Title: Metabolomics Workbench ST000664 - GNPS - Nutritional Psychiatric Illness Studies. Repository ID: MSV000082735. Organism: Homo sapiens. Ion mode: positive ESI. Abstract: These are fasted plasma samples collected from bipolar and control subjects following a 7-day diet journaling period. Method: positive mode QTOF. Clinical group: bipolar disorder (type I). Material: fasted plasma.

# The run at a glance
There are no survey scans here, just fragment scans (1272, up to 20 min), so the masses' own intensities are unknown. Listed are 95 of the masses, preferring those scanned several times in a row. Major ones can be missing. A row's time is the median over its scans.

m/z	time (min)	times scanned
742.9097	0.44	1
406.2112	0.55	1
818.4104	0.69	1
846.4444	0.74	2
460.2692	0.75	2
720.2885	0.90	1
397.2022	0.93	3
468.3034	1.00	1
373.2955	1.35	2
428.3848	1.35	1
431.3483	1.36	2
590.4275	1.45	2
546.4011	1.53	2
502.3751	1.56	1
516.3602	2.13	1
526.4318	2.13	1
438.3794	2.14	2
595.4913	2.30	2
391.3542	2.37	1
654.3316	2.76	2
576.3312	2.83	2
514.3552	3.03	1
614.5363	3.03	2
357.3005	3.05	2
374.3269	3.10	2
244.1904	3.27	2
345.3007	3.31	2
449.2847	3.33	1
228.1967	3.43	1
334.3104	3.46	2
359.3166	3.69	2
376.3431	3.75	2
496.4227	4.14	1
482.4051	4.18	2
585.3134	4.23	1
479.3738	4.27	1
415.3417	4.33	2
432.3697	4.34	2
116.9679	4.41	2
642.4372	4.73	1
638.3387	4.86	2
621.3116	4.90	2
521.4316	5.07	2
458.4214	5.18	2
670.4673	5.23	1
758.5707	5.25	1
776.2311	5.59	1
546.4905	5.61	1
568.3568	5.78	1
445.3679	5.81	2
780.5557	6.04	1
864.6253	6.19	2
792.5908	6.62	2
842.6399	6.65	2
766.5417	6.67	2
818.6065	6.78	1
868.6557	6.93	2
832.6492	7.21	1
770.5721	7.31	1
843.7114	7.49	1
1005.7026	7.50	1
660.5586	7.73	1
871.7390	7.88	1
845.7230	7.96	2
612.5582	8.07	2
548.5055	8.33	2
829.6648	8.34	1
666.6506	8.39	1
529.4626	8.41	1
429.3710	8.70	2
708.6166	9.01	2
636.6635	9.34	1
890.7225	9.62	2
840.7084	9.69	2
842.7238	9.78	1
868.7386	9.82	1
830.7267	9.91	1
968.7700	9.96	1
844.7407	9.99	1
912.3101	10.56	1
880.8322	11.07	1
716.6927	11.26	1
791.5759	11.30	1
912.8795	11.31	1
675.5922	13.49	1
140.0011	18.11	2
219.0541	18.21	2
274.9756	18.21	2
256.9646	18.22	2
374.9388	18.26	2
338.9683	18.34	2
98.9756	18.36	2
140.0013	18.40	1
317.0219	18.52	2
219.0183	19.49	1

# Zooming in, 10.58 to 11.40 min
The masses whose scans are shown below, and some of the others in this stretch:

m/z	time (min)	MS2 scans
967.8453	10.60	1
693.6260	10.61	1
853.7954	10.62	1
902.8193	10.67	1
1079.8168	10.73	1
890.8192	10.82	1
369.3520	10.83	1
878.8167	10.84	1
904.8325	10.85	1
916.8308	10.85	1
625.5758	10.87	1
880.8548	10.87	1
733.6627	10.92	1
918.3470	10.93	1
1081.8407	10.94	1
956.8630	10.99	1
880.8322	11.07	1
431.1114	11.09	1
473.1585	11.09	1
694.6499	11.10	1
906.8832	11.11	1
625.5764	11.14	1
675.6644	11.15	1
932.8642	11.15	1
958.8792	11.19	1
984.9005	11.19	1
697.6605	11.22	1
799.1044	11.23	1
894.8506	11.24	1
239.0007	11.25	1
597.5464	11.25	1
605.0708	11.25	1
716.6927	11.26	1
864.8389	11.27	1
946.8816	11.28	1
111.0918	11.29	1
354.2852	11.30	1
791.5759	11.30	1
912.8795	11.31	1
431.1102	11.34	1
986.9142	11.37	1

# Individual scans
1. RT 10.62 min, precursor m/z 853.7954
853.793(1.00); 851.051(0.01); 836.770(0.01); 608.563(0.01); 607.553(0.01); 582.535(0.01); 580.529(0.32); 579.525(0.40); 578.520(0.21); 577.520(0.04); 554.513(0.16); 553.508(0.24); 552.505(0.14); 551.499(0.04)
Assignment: Best ion formula, uncertain: C52H105N2O6+. Another ion of the same compound would help confirm this. Estimated probability 0.76.
Peaks: 554.513: C34H68NO4+; 577.520: C32H69N2O6+; 580.529: C36H70NO4+; 853.793: C52H105N2O6+ (precursor)

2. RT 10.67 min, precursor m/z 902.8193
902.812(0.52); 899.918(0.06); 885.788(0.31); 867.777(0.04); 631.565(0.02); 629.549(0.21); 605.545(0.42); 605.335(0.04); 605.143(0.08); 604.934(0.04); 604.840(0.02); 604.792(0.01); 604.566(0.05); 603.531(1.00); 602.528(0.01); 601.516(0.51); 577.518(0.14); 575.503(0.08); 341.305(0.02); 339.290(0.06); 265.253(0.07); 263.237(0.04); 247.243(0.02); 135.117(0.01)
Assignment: Lipid: TG 54:3 (C57H104O6, [M+NH4]+).
Peaks: 265.253: C18H33O+; 339.290: C21H39O3+; 575.503: C37H67O4+; 577.518: C37H69O4+; 604.566: C39H74NO3+; 629.549: C41H73O4+; 867.777: C57H103O5+ (H2O + NH3 lost); 885.788: C57H105O6+ (NH3 lost); 902.812: C57H108NO6+ (precursor)

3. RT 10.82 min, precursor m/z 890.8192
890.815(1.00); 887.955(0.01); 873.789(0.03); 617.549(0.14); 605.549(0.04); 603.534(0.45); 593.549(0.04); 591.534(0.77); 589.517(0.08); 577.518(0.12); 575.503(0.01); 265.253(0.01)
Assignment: [M+NH4]+ of TG 53:2, C56H104O6 (rule-based lipid annotation).
Peaks: 577.518: C37H69O4+; 589.517: C38H69O4+; 591.534: C38H71O4+; 593.549: C38H73O4+; 603.534: C39H71O4+; 605.549: C39H73O4+; 617.549: C40H73O4+; 890.815: C56H108NO6+ (precursor)

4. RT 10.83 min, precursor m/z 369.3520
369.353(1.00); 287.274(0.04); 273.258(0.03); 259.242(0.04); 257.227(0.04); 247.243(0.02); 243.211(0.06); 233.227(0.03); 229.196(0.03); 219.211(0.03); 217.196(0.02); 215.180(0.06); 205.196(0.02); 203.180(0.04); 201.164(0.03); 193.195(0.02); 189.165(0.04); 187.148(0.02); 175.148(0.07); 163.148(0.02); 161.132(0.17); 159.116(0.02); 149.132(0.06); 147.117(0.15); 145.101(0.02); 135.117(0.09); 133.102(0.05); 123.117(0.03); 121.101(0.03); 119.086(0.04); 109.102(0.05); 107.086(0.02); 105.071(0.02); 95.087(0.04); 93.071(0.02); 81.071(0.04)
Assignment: Ion formula C27H45+; adduct and structure open. Estimated probability 1.00. Likely class: Steroids and steroid derivatives.
Peaks: 81.071: C6H9+; 93.071: C7H9+; 95.087: C7H11+; 105.071: C8H9+; 107.086: C8H11+; 109.102: C8H13+; 119.086: C9H11+; 121.101: C9H13+; 123.117: C9H15+; 133.102: C10H13+; 135.117: C10H15+; 145.101: C11H13+; 147.117: C11H15+; 149.132: C11H17+; 159.116: C12H15+; 161.132: C12H17+; 163.148: C12H19+; 175.148: C13H19+; 187.148: C14H19+; 189.165: C14H21+; 193.195: C14H25+; 201.164: C15H21+; 203.180: C15H23+; 205.196: C15H25+; 215.180: C16H23+; 217.196: C16H25+; 219.211: C16H27+; 229.196: C17H25+; 233.227: C17H29+; 243.211: C18H27+; 247.243: C18H31+; 257.227: C19H29+; 259.242: C19H31+; 273.258: C20H33+ (C7H12 lost); 287.274: C21H35+ (C6H10 lost); 369.353: C27H45+ (precursor)

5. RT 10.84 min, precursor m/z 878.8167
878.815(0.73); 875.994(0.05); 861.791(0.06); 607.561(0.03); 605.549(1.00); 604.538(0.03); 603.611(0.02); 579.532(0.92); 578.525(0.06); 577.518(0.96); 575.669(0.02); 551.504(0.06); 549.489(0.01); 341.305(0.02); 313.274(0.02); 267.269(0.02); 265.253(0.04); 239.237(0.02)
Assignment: Lipid: TG 52:1 (C55H104O6, [M+NH4]+).
Peaks: 551.504: C35H67O4+; 577.518: C37H69O4+; 579.532: C37H71O4+; 605.549: C39H73O4+; 861.791: C55H105O6+ (NH3 lost); 878.815: C55H108NO6+ (precursor)

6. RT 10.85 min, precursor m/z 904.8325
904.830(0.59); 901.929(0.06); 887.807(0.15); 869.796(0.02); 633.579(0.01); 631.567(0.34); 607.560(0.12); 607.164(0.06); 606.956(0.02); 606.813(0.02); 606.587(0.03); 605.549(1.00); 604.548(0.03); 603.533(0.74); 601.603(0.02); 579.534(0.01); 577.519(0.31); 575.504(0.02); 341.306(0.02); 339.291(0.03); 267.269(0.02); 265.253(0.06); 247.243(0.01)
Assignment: triacylglycerol; TG 54:2; C57H106O6; [M+NH4]+.
Peaks: 265.253: C18H33O+; 577.519: C37H69O4+; 603.533: C39H71O4+; 605.549: C39H73O4+; 631.567: C41H75O4+; 887.807: C57H107O6+ (NH3 lost); 904.830: C57H110NO6+ (precursor)

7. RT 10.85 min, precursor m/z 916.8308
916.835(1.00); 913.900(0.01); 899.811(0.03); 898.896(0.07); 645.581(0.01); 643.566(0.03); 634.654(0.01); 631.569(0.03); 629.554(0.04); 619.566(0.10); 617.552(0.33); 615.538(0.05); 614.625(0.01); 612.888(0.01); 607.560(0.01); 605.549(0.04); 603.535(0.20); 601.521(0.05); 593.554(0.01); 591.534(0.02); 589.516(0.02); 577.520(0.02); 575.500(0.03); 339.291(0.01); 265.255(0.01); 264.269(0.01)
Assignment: Level 3: TG 55:3 | C58H106O6 | [M+NH4]+.
Peaks: 577.520: C37H69O4+; 589.516: C38H69O4+; 591.534: C38H71O4+; 601.521: C39H69O4+; 603.535: C39H71O4+; 605.549: C39H73O4+; 615.538: C40H71O4+; 617.552: C40H73O4+; 619.566: C40H75O4+; 629.554: C41H73O4+; 631.569: C41H75O4+; 643.566: C42H75O4+; 899.811: C58H107O6+ (NH3 lost); 916.835: C58H110NO6+ (precursor)

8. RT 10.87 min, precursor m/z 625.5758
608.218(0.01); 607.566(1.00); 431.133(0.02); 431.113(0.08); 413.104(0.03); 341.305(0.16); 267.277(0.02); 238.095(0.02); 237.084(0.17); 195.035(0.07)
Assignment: Best ion formula, uncertain: C39H77O5+.
Peaks: 341.305: C21H41O3+; 607.566: C39H75O4+ (H2O lost)

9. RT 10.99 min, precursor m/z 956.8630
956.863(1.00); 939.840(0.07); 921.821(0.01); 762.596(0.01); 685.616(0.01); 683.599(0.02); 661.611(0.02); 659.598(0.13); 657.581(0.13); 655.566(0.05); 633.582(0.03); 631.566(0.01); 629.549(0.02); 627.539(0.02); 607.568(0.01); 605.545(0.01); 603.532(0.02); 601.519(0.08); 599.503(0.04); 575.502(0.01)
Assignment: triacylglycerol; TG 58:4; C61H110O6; [M+NH4]+.
Peaks: 575.502: C37H67O4+; 599.503: C39H67O4+; 601.519: C39H69O4+; 603.532: C39H71O4+; 607.568: C39H75O4+; 627.539: C41H71O4+; 629.549: C41H73O4+; 631.566: C41H75O4+; 633.582: C41H77O4+; 655.566: C43H75O4+; 657.581: C43H77O4+; 659.598: C43H79O4+; 661.611: C43H81O4+; 683.599: C45H79O4+; 685.616: C45H81O4+; 939.840: C61H111O6+ (NH3 lost); 956.863: C61H114NO6+ (precursor)

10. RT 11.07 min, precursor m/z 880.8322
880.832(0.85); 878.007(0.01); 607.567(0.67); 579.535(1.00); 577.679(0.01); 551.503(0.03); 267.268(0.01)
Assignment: Level 3: TG 52:0 | C55H106O6 | [M+NH4]+. Sum composition; the individual chains are not resolved.
Peaks: 579.535: C37H71O4+; 607.567: C39H75O4+; 880.832: C55H110NO6+ (precursor)

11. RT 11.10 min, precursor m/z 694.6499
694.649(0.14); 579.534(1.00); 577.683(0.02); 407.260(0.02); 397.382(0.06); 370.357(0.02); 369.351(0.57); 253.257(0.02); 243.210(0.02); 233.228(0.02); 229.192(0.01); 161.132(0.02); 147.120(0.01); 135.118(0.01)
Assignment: [M+NH4]+ of CE 20:2, C47H80O2 (rule-based lipid annotation).
Peaks: 369.351: C27H45+; 397.382: C29H49+; 694.649: C47H84NO2+ (precursor)

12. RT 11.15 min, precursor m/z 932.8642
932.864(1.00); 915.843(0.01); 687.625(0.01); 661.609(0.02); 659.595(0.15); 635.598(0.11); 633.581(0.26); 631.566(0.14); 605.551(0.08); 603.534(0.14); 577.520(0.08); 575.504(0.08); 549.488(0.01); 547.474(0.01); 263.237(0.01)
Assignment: Level 3: TG 56:2 | C59H110O6 | [M+NH4]+.
Peaks: 575.504: C37H67O4+; 577.520: C37H69O4+; 603.534: C39H71O4+; 605.551: C39H73O4+; 631.566: C41H75O4+; 633.581: C41H77O4+; 635.598: C41H79O4+; 659.595: C43H79O4+; 915.843: C59H111O6+ (NH3 lost); 932.864: C59H114NO6+ (precursor)

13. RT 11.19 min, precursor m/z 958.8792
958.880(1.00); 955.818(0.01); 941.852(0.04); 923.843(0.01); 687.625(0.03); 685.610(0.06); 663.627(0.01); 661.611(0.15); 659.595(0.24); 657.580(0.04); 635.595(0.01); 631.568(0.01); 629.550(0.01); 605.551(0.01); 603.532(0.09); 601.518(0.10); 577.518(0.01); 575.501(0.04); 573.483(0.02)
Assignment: [M+NH4]+ of TG 58:3, C61H112O6 (rule-based lipid annotation).
Peaks: 575.501: C37H67O4+; 601.518: C39H69O4+; 603.532: C39H71O4+; 629.550: C41H73O4+; 635.595: C41H79O4+; 657.580: C43H77O4+; 659.595: C43H79O4+; 661.611: C43H81O4+; 663.627: C43H83O4+; 685.610: C45H81O4+; 687.625: C45H83O4+; 941.852: C61H113O6+ (NH3 lost); 958.880: C61H116NO6+ (precursor)

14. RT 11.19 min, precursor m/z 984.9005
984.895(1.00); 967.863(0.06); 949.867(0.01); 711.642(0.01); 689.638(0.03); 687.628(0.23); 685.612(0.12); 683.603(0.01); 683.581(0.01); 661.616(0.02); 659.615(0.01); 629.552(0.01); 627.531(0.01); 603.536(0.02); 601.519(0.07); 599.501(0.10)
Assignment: Ion formula C63H118NO6+; adduct and structure open. Estimated probability 1.00. Likely class: Glycerolipids.
Peaks: 599.501: C39H67O4+; 601.519: C39H69O4+; 603.536: C39H71O4+; 661.616: C43H81O4+; 683.603: C45H79O4+; 685.612: C45H81O4+; 687.628: C45H83O4+; 689.638: C44H83NO4+•; 984.895: C63H118NO6+ (precursor)

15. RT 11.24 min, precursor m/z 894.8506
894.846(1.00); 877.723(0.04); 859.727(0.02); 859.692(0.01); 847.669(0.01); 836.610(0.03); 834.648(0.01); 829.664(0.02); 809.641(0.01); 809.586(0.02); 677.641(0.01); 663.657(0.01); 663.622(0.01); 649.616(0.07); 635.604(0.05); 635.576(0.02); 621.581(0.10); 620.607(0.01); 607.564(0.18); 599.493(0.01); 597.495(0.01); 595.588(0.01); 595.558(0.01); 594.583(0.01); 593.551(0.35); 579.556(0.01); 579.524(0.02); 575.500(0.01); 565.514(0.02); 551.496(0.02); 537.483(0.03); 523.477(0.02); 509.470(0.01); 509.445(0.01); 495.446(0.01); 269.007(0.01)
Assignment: Lipid: TG 53:0 (C56H108O6, [M+NH4]+).
Peaks: 593.551: C38H73O4+; 607.564: C39H75O4+; 621.581: C40H77O4+; 649.616: C42H81O4+; 894.846: C56H112NO6+ (precursor)

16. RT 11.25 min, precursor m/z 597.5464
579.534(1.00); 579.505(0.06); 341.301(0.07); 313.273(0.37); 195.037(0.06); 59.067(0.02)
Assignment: Ion C37H73O5+, likely [M+H]+ of C37H72O5; structure open. Estimated probability 0.99. Likely class: Glycerolipids.
Peaks: 313.273: C19H37O3+; 579.534: C37H71O4+ (H2O lost)

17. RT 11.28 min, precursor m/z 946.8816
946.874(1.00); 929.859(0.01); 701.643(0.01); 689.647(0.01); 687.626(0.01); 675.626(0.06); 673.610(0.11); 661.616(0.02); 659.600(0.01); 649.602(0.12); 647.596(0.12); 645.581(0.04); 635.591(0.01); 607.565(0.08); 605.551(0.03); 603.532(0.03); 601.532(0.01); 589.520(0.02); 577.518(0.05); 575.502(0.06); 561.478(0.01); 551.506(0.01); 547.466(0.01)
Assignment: Precursor ion composition C60H116NO6+; no structure assigned.
Peaks: 551.506: C35H67O4+; 575.502: C37H67O4+; 577.518: C37H69O4+; 589.520: C38H69O4+; 603.532: C39H71O4+; 605.551: C39H73O4+; 607.565: C39H75O4+; 645.581: C42H77O4+; 647.596: C42H79O4+; 659.600: C43H79O4+; 661.616: C43H81O4+; 673.610: C44H81O4+; 675.626: C44H83O4+; 687.626: C45H83O4+; 689.647: C45H85O4+; 701.643: C46H85O4+; 929.859: C60H113O6+ (NH3 lost); 946.874: C60H116NO6+ (precursor)

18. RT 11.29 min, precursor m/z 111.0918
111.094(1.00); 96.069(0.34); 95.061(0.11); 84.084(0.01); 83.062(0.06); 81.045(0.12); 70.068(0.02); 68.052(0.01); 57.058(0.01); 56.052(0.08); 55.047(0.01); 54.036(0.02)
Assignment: Neutral formula C6H10N2 ([M+H]+); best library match 2-Ethyl-4-methyl-1H-imidazole, SMILES n1c(C)c[nH]c1CC. (Azoles).
Peaks: 81.045: C4H5N2+ (C2H6 lost); 83.062: C4H7N2+ (C2H4 lost); 95.061: C5H7N2+ (CH4 lost)

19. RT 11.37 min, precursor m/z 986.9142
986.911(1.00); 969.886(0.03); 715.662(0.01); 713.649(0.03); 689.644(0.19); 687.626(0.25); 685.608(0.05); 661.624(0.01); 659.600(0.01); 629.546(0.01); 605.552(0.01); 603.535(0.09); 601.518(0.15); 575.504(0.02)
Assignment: [M+NH4]+ of TG 60:3, C63H116O6 (rule-based lipid annotation).
Peaks: 575.504: C37H67O4+; 601.518: C39H69O4+; 603.535: C39H71O4+; 687.626: C45H83O4+; 689.644: C45H85O4+; 713.649: C47H85O4+; 969.886: C63H117O6+ (NH3 lost); 986.911: C63H120NO6+ (precursor)

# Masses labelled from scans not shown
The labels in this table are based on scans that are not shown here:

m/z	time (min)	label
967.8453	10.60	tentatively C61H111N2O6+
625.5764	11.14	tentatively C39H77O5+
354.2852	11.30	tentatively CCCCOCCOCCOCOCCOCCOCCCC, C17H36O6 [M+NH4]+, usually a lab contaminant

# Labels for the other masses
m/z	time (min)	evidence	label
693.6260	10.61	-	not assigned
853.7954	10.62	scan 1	tentatively C52H105N2O6+
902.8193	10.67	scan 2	TG 54:3, C57H104O6 [M+NH4]+
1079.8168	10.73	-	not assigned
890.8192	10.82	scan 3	TG 53:2, C56H104O6 [M+NH4]+
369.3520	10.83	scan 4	C27H45+
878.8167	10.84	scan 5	TG 52:1, C55H104O6 [M+NH4]+
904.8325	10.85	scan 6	TG 54:2, C57H106O6 [M+NH4]+
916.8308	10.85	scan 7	TG 55:3, C58H106O6 [M+NH4]+
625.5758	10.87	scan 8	tentatively C39H77O5+
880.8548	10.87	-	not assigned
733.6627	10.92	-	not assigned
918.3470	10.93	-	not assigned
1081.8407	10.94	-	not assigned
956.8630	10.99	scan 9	TG 58:4, C61H110O6 [M+NH4]+
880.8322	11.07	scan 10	TG 52:0, C55H106O6 [M+NH4]+
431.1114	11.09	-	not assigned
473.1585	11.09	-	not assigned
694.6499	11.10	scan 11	CE 20:2, C47H80O2 [M+NH4]+
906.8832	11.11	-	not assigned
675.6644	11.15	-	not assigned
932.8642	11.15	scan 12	TG 56:2, C59H110O6 [M+NH4]+
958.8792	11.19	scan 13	TG 58:3, C61H112O6 [M+NH4]+
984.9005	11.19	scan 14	C63H118NO6+
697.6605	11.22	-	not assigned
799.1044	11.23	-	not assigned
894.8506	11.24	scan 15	TG 53:0, C56H108O6 [M+NH4]+
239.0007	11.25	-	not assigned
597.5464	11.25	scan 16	probably C37H72O5 [M+H]+
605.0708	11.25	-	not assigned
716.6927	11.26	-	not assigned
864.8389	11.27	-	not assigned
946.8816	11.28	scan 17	C60H116NO6+
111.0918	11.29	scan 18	putatively 2-Ethyl-4-methyl-1H-imidazole, C6H10N2 [M+H]+
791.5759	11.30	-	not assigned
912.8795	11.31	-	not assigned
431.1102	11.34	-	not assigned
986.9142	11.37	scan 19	TG 60:3, C63H116O6 [M+NH4]+